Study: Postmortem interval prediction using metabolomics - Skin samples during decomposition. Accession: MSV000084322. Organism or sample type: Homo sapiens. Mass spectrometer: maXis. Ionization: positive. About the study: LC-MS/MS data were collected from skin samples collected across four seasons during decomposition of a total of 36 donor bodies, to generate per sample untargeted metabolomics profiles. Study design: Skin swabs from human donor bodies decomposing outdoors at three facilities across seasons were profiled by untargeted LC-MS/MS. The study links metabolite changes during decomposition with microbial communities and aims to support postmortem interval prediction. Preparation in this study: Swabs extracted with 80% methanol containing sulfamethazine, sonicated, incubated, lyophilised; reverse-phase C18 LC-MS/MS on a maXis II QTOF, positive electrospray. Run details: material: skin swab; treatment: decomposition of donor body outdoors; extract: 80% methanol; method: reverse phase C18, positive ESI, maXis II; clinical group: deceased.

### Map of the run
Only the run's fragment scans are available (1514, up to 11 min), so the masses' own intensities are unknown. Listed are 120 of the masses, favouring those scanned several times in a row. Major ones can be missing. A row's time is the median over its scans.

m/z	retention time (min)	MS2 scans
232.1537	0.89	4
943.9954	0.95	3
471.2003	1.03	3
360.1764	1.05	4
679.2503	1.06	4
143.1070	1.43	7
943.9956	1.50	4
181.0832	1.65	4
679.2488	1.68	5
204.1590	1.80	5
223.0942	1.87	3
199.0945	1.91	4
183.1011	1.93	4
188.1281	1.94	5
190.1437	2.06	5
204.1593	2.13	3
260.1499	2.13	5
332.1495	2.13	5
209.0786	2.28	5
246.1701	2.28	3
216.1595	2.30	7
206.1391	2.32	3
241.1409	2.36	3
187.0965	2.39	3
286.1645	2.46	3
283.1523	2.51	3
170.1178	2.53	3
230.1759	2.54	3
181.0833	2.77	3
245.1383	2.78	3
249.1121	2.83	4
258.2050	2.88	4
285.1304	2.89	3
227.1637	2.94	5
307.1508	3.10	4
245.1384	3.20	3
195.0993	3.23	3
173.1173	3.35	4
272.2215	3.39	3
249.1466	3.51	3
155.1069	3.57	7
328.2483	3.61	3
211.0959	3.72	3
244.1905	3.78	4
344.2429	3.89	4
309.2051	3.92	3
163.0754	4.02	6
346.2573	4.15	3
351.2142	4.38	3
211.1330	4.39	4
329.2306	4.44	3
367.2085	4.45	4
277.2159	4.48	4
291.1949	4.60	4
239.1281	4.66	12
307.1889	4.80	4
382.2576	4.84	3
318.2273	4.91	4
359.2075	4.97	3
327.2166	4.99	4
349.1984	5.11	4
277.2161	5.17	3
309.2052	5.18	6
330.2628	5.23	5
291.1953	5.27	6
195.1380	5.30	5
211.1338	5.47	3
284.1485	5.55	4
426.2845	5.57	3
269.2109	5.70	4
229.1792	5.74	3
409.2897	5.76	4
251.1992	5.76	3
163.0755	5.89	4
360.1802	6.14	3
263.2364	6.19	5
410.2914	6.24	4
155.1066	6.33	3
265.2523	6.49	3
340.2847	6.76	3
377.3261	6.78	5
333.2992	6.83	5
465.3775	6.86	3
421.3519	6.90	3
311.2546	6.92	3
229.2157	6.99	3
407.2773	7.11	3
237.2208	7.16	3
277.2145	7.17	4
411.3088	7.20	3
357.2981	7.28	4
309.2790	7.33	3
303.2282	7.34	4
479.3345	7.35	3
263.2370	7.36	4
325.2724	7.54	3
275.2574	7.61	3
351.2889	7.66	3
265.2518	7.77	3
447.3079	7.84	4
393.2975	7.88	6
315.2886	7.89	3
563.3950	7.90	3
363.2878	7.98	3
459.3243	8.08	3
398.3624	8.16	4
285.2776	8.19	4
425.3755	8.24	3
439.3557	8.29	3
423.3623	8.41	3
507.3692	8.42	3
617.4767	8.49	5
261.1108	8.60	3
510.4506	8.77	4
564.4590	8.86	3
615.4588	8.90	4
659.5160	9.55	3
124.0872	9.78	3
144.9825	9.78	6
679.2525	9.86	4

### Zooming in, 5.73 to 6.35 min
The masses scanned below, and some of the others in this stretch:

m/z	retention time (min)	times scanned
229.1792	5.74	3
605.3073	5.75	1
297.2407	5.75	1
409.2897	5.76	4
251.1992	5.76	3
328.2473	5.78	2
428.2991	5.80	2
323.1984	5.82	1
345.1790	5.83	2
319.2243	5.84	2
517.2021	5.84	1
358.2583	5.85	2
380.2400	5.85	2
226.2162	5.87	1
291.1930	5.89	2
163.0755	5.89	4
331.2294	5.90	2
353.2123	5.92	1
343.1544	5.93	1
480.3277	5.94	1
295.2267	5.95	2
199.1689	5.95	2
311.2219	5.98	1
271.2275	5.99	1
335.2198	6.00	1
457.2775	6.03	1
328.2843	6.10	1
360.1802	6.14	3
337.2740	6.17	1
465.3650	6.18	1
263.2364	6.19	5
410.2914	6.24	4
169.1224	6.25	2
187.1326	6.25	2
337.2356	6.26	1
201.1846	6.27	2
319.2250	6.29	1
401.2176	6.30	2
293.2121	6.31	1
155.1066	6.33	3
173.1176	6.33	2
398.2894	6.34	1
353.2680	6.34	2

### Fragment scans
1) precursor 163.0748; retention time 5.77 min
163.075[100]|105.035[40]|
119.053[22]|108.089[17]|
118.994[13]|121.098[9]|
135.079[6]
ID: Best ion formula, uncertain: C10H11O2+.

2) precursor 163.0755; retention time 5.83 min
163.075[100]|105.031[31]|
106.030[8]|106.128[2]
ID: Ion formula C10H11O2+; adduct and structure open. This scan alone may not settle the call.

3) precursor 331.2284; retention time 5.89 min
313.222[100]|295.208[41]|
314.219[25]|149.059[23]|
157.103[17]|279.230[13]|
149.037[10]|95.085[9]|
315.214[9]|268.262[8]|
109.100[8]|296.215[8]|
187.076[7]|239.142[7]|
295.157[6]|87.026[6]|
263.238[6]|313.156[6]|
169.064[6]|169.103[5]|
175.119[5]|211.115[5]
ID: Best ion formula, uncertain: C21H31O3+. This scan alone may not settle the call.

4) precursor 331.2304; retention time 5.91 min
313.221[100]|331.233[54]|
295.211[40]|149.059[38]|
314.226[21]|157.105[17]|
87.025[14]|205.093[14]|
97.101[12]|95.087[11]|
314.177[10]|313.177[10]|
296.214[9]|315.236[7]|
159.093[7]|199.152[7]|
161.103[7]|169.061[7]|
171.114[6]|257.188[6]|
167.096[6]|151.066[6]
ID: Precursor loses H2O to 313.221, 2 H2O to 295.211. Low-mass fragments fit 97.101 C7H13+, 95.087 C7H11+. Candidate ion formulas, none certain: C18H35O3S+ 0.29.

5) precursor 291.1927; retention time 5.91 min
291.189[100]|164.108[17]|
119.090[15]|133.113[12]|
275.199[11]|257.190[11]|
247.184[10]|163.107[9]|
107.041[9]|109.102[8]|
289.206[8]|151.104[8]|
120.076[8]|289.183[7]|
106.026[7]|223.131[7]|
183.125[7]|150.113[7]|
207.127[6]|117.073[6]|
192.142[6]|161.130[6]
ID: Precursor loses C5H8 to 223.131. Low-mass fragments fit 109.102 C8H13+.

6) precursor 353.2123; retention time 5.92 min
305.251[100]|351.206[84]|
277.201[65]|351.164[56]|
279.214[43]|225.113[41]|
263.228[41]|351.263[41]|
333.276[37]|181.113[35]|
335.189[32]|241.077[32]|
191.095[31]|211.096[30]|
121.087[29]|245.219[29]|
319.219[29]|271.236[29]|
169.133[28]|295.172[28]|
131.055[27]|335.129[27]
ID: Precursor loses C2H2O3 to 279.214.

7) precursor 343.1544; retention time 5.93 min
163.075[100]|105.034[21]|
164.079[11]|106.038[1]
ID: [M+H]+ of C20H22O5; best candidate, uncertain: Di(propylene glycol) dibenzoate, CC(COCC(C)OC(=O)c1ccccc1)OC(=O)c1ccccc1. Estimated probability 0.61. Class: Benzene and substituted derivatives.
Peaks:
m/z 105.034 C7H5O+
m/z 163.075 C10H11O2+
Candidates for C20H22O5 [M+H]+, with the chance of each:
Di(propylene glycol) dibenzoate, CC(COCC(C)OC(=O)c1ccccc1)OC(=O)c1ccccc1 (0.61)
2-(2-benzoyloxypropoxy)propyl benzoate, CC(COC(=O)c1ccccc1)OCC(C)OC(=O)c1ccccc1 (0.11)
3-(3-benzoyloxypropoxy)propyl benzoate, O=C(OCCCOCCCOC(=O)c1ccccc1)c1ccccc1 (0.10)
2-(1-benzoyloxypropan-2-yloxy)propyl benzoate, CC(COC(=O)c1ccccc1)OC(C)COC(=O)c1ccccc1 (0.09)
something else (0.09)

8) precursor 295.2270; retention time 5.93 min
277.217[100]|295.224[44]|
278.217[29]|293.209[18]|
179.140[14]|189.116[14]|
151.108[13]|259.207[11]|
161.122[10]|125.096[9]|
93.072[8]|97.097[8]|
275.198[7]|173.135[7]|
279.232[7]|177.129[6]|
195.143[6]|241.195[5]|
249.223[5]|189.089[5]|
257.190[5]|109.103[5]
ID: C18H31O3+; most likely C18H30O3 as [M+H]+. No structure assigned. Estimated probability 0.88. Class: Fatty Acyls.
Peaks:
m/z 93.072 C7H9+
m/z 109.103 C8H13+
m/z 125.096 C8H13O+
m/z 177.129 C12H17O+
m/z 241.195 C18H25+ (3 H2O lost)
m/z 249.223 C17H29O+ (CH2O2 lost)
m/z 259.207 C18H27O+ (2 H2O lost)
m/z 277.217 C18H29O2+ (H2O lost)
m/z 295.224 C18H31O3+ precursor

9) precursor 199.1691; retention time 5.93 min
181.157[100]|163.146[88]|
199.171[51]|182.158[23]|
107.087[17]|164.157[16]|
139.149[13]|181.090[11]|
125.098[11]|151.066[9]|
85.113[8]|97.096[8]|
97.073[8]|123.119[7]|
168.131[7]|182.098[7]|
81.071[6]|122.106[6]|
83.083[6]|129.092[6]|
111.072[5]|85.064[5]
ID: C12H23O2+; most likely C12H22O2 as [M+H]+. No structure assigned. Estimated probability 0.87. Class: Lactones.
Peaks:
m/z 81.071 C6H9+
m/z 85.064 C5H9O+
m/z 107.087 C8H11+
m/z 125.098 C8H13O+ (C4H10O lost)
m/z 129.092 C7H13O2+ (C5H10 lost)
m/z 139.149 C10H19+ (C2H4O2 lost)
m/z 181.157 C12H21O+ (H2O lost)
m/z 199.171 C12H23O2+ precursor
Candidates for C12H22O2 [M+H]+, with the chance of each:
6-hexyl-5-methyloxan-2-one, CCCCCCC1OC(=O)CCC1C (0.07)
5-Dodecanolide, CCCCCCCC1CCCC(=O)O1 (0.06)
10-Methylundecan-4-olide, CC(C)CCCCCC1CCC(=O)O1 (0.05)
something else (0.82)

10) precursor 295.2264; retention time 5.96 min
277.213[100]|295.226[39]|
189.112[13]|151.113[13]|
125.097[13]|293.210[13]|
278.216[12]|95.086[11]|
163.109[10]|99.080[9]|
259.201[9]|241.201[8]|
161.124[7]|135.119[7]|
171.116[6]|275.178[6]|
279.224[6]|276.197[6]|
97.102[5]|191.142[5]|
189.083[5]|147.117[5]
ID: C18H31O3+; most likely C18H30O3 as [M+H]+. No structure assigned.

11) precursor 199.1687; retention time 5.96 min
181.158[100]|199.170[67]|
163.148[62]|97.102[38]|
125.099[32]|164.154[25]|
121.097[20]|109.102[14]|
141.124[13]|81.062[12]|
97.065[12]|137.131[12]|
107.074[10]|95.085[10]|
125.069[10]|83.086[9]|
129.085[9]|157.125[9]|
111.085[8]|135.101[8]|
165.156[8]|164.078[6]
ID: C12H23O2+; most likely C12H22O2 as [M+H]+. No structure assigned. This scan alone may not settle the call. Estimated probability 0.84.
Peaks:
m/z 83.086 C6H11+
m/z 95.085 C7H11+
m/z 97.065 C6H9O+
m/z 97.102 C7H13+
m/z 109.102 C8H13+ (C4H10O2 lost)
m/z 163.148 C12H19+ (2 H2O lost)
m/z 181.158 C12H21O+ (H2O lost)
m/z 199.170 C12H23O2+ precursor
Candidates for C12H22O2 [M+H]+, with the chance of each:
5-Dodecanolide, CCCCCCCC1CCCC(=O)O1 (0.20)
8-pentyloxocan-2-one, CCCCCC1CCCCCC(=O)O1 (0.07)
5,5-dibutyloxolan-2-one, CCCCC1(CCCC)CCC(=O)O1 (0.04)
9-butyloxonan-2-one, CCCCC1CCCCCCC(=O)O1 (0.03)
something else (0.66)

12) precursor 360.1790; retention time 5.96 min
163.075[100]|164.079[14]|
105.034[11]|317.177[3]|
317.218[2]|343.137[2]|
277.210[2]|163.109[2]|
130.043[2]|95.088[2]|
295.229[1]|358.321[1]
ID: [M+NH4]+ of C20H22O5; best candidate, uncertain: Di(propylene glycol) dibenzoate, CC(COCC(C)OC(=O)c1ccccc1)OC(=O)c1ccccc1. Estimated probability 0.62.
Peaks:
m/z 105.034 C7H5O+
m/z 163.075 C10H11O2+
Candidates for C20H22O5 [M+NH4]+, with the chance of each:
Di(propylene glycol) dibenzoate, CC(COCC(C)OC(=O)c1ccccc1)OC(=O)c1ccccc1 (0.62)
2-(2-benzoyloxypropoxy)propyl benzoate, CC(COC(=O)c1ccccc1)OCC(C)OC(=O)c1ccccc1 (0.14)
2-(1-benzoyloxypropan-2-yloxy)propyl benzoate, CC(COC(=O)c1ccccc1)OC(C)COC(=O)c1ccccc1 (0.06)
3-(3-benzoyloxypropoxy)propyl benzoate, O=C(OCCCOCCCOC(=O)c1ccccc1)c1ccccc1 (0.04)
something else (0.14)

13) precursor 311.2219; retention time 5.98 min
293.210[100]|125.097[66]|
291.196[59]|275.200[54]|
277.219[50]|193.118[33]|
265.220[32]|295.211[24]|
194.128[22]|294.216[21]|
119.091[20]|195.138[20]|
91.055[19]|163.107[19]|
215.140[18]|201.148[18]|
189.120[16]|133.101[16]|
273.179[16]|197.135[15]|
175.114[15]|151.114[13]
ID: Best ion formula, uncertain: C18H31O4+.

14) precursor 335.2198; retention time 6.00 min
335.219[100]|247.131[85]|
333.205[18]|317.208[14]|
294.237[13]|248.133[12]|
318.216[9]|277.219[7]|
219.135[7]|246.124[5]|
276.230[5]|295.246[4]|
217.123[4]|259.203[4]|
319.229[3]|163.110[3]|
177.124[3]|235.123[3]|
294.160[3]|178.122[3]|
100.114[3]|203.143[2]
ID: Best ion formula, uncertain: C18H32NaO4+. Another ion of the same compound would help confirm this. Estimated probability 0.68.
Peaks:
m/z 219.135 C12H20NaO2+
m/z 247.131 C13H20NaO3+ (C5H12O lost)
m/z 259.203 C16H28NaO+ (C2H4O3 lost)
m/z 277.219 C18H29O2+
m/z 317.208 C18H30NaO3+ (H2O lost)
m/z 335.219 C18H32NaO4+ precursor

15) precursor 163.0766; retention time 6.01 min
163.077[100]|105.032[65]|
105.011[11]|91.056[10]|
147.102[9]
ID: Ion formula C10H11O2+; adduct and structure open. This scan alone may not settle the call.

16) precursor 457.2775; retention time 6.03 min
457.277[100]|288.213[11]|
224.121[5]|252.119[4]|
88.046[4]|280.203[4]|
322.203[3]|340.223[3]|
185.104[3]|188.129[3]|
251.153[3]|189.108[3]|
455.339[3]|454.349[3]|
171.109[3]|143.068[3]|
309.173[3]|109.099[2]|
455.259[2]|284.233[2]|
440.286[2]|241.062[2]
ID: Ion formula C22H42NaO8+; adduct and structure open. Another ion of the same compound would help confirm this.

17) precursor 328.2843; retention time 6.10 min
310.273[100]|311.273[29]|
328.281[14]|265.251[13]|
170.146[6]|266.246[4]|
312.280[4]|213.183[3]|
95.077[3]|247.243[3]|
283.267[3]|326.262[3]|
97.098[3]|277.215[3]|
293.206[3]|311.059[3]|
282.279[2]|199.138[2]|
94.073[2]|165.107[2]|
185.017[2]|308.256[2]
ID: Best ion formula, uncertain: C19H38NO3+. This scan alone may not settle the call. Estimated probability 0.79.
Peaks:
m/z 265.251 C18H33O+ (CH5NO2 lost)
m/z 310.273 C19H36NO2+ (H2O lost)

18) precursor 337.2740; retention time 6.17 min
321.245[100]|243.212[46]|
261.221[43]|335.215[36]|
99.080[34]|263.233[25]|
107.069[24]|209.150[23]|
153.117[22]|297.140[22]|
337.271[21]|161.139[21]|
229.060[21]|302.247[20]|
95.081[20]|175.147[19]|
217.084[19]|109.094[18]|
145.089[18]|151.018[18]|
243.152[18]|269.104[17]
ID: Best ion formula, uncertain: C21H37O3+.

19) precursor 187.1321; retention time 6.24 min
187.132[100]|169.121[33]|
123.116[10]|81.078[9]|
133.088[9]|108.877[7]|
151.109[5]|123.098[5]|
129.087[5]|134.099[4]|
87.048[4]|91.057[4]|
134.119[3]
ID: C10H19O3+; most likely C10H18O3 as [M+H]+. No structure assigned. Estimated probability 0.83.
Peaks:
m/z 123.116 C9H15+ (CH2O2 + H2O lost)
m/z 133.088 C6H13O3+ (C4H6 lost)
m/z 169.121 C10H17O2+ (H2O lost)
m/z 187.132 C10H19O3+ precursor
Candidates for C10H18O3 [M+H]+, with the chance of each:
10-oxocapric acid, O=CCCCCCCCCC(=O)O (0.11)
3-butyl-6-(hydroxymethyl)oxan-2-one, CCCCC1CCC(CO)OC1=O (0.04)
2,5-diethyl-3-hydroxyhexanedial, CCC(C=O)CC(O)C(C=O)CC (0.04)
something else (0.81)

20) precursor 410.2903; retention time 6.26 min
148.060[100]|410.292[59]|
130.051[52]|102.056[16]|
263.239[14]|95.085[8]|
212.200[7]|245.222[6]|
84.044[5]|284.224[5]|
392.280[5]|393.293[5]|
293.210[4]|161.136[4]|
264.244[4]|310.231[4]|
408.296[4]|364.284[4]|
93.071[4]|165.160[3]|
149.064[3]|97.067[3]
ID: C23H40NO5+; most likely C23H39NO5 as [M+H]+. No structure assigned. Estimated probability 0.91. Class: Carboxylic acids and derivatives.
Peaks:
m/z 84.044 C4H6NO+
m/z 95.085 C7H11+
m/z 102.056 C4H8NO2+
m/z 130.051 C5H8NO3+
m/z 148.060 C5H10NO4+
m/z 212.200 C13H26NO+
m/z 263.239 C18H31O+
m/z 284.224 C16H30NO3+
m/z 293.210 C18H29O3+
m/z 392.280 C23H38NO4+ (H2O lost)
m/z 410.292 C23H40NO5+ precursor

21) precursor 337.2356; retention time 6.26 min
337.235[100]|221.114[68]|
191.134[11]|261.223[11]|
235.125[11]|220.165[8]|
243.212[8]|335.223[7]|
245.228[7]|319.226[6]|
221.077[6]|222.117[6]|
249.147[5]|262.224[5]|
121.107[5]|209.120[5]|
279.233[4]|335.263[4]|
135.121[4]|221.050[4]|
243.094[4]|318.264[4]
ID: Best ion formula, uncertain: C20H33O4+.

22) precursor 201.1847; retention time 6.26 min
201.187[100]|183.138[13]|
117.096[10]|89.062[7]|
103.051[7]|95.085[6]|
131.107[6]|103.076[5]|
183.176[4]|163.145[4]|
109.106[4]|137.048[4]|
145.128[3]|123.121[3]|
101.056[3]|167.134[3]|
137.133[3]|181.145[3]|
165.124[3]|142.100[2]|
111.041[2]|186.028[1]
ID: Best ion formula, uncertain: C12H25O2+.

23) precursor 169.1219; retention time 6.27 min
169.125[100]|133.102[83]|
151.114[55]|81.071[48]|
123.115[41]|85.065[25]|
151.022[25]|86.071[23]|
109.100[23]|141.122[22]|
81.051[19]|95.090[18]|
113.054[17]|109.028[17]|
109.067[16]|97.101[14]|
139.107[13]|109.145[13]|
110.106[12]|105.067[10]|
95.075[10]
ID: Precursor loses 2 H2O to 133.102, C2H4O2 to 109.100. Low-mass fragments fit 97.101 C7H13+, 81.071 C6H9+.

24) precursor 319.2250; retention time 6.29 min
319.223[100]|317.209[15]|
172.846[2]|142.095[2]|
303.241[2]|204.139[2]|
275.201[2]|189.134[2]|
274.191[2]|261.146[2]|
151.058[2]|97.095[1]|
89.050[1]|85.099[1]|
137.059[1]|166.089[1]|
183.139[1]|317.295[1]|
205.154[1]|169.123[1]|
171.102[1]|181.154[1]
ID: Ion formula C18H32NaO3+; adduct and structure open. Another ion of the same compound would help confirm this.

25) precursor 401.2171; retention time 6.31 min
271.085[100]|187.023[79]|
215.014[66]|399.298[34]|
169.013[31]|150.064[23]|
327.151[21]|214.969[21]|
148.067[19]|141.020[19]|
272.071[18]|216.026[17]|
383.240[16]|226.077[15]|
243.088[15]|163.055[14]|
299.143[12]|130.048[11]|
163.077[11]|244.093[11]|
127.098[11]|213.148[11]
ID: Best ion formula, uncertain: C20H33O8+.

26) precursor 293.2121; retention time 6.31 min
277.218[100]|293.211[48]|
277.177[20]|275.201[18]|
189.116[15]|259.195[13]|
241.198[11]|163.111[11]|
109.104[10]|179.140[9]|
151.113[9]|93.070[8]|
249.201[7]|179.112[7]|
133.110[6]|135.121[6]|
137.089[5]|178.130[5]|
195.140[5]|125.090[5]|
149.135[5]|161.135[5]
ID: Best ion formula, uncertain: C18H29O3+.

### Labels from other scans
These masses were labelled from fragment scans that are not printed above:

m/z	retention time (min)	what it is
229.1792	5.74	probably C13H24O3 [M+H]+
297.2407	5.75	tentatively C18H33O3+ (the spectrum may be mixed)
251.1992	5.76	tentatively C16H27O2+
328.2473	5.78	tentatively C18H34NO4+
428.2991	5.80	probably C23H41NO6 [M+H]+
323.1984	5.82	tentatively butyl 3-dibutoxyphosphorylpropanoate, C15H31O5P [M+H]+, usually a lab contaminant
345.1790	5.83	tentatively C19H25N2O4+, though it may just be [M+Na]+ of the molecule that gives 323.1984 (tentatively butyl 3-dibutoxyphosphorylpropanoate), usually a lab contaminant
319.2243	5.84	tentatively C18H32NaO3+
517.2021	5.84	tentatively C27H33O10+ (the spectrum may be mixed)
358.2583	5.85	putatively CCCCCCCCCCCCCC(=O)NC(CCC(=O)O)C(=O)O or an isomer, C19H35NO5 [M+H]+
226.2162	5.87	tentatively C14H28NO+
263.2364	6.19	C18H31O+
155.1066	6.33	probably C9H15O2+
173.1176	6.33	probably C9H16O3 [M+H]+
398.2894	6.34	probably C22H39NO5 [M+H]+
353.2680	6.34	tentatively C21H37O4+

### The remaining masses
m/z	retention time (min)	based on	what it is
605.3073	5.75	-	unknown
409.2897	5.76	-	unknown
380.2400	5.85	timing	probably [M+Na]+ of the molecule that gives 358.2583 (putatively CCCCCCCCCCCCCC(=O)NC(CCC(=O)O)C(=O)O or an isomer)
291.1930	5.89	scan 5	unknown
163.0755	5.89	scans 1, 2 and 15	tentatively C10H11O2+
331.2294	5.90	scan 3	tentatively C21H31O3+
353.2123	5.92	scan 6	unknown
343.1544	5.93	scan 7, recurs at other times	tentatively Di(propylene glycol) dibenzoate, C20H22O5 [M+H]+, usually a lab contaminant (perhaps background, or a peak's tail)
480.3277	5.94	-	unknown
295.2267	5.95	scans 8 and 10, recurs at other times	probably C18H30O3 [M+H]+ (perhaps background, or a peak's tail)
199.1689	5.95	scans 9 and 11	probably C12H22O2 [M+H]+
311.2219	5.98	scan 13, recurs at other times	tentatively C18H31O4+ (perhaps background, or a peak's tail)
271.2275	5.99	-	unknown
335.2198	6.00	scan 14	tentatively C18H32NaO4+
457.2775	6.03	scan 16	probably C22H42NaO8+
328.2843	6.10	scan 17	tentatively C19H38NO3+
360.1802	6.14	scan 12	tentatively Di(propylene glycol) dibenzoate, C20H22O5 [M+NH4]+, usually a lab contaminant
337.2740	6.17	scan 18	tentatively C21H37O3+
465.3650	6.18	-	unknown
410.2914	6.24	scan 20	probably C23H39NO5 [M+H]+
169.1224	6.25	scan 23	unknown
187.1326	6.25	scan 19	probably C10H18O3 [M+H]+
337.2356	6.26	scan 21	tentatively C20H33O4+
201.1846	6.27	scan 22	tentatively C12H25O2+
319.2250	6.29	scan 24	probably C18H32NaO3+
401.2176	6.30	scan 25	tentatively C20H33O8+
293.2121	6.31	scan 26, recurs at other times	tentatively C18H29O3+ (perhaps background, or a peak's tail)

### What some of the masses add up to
- At 5.85 min, 2 masses probably come from one molecule, putatively CCCCCCCCCCCCCC(=O)NC(CCC(=O)O)C(=O)O or an isomer (C19H35NO5): 358.2583 [M+H]+ and 380.2400 [M+Na]+.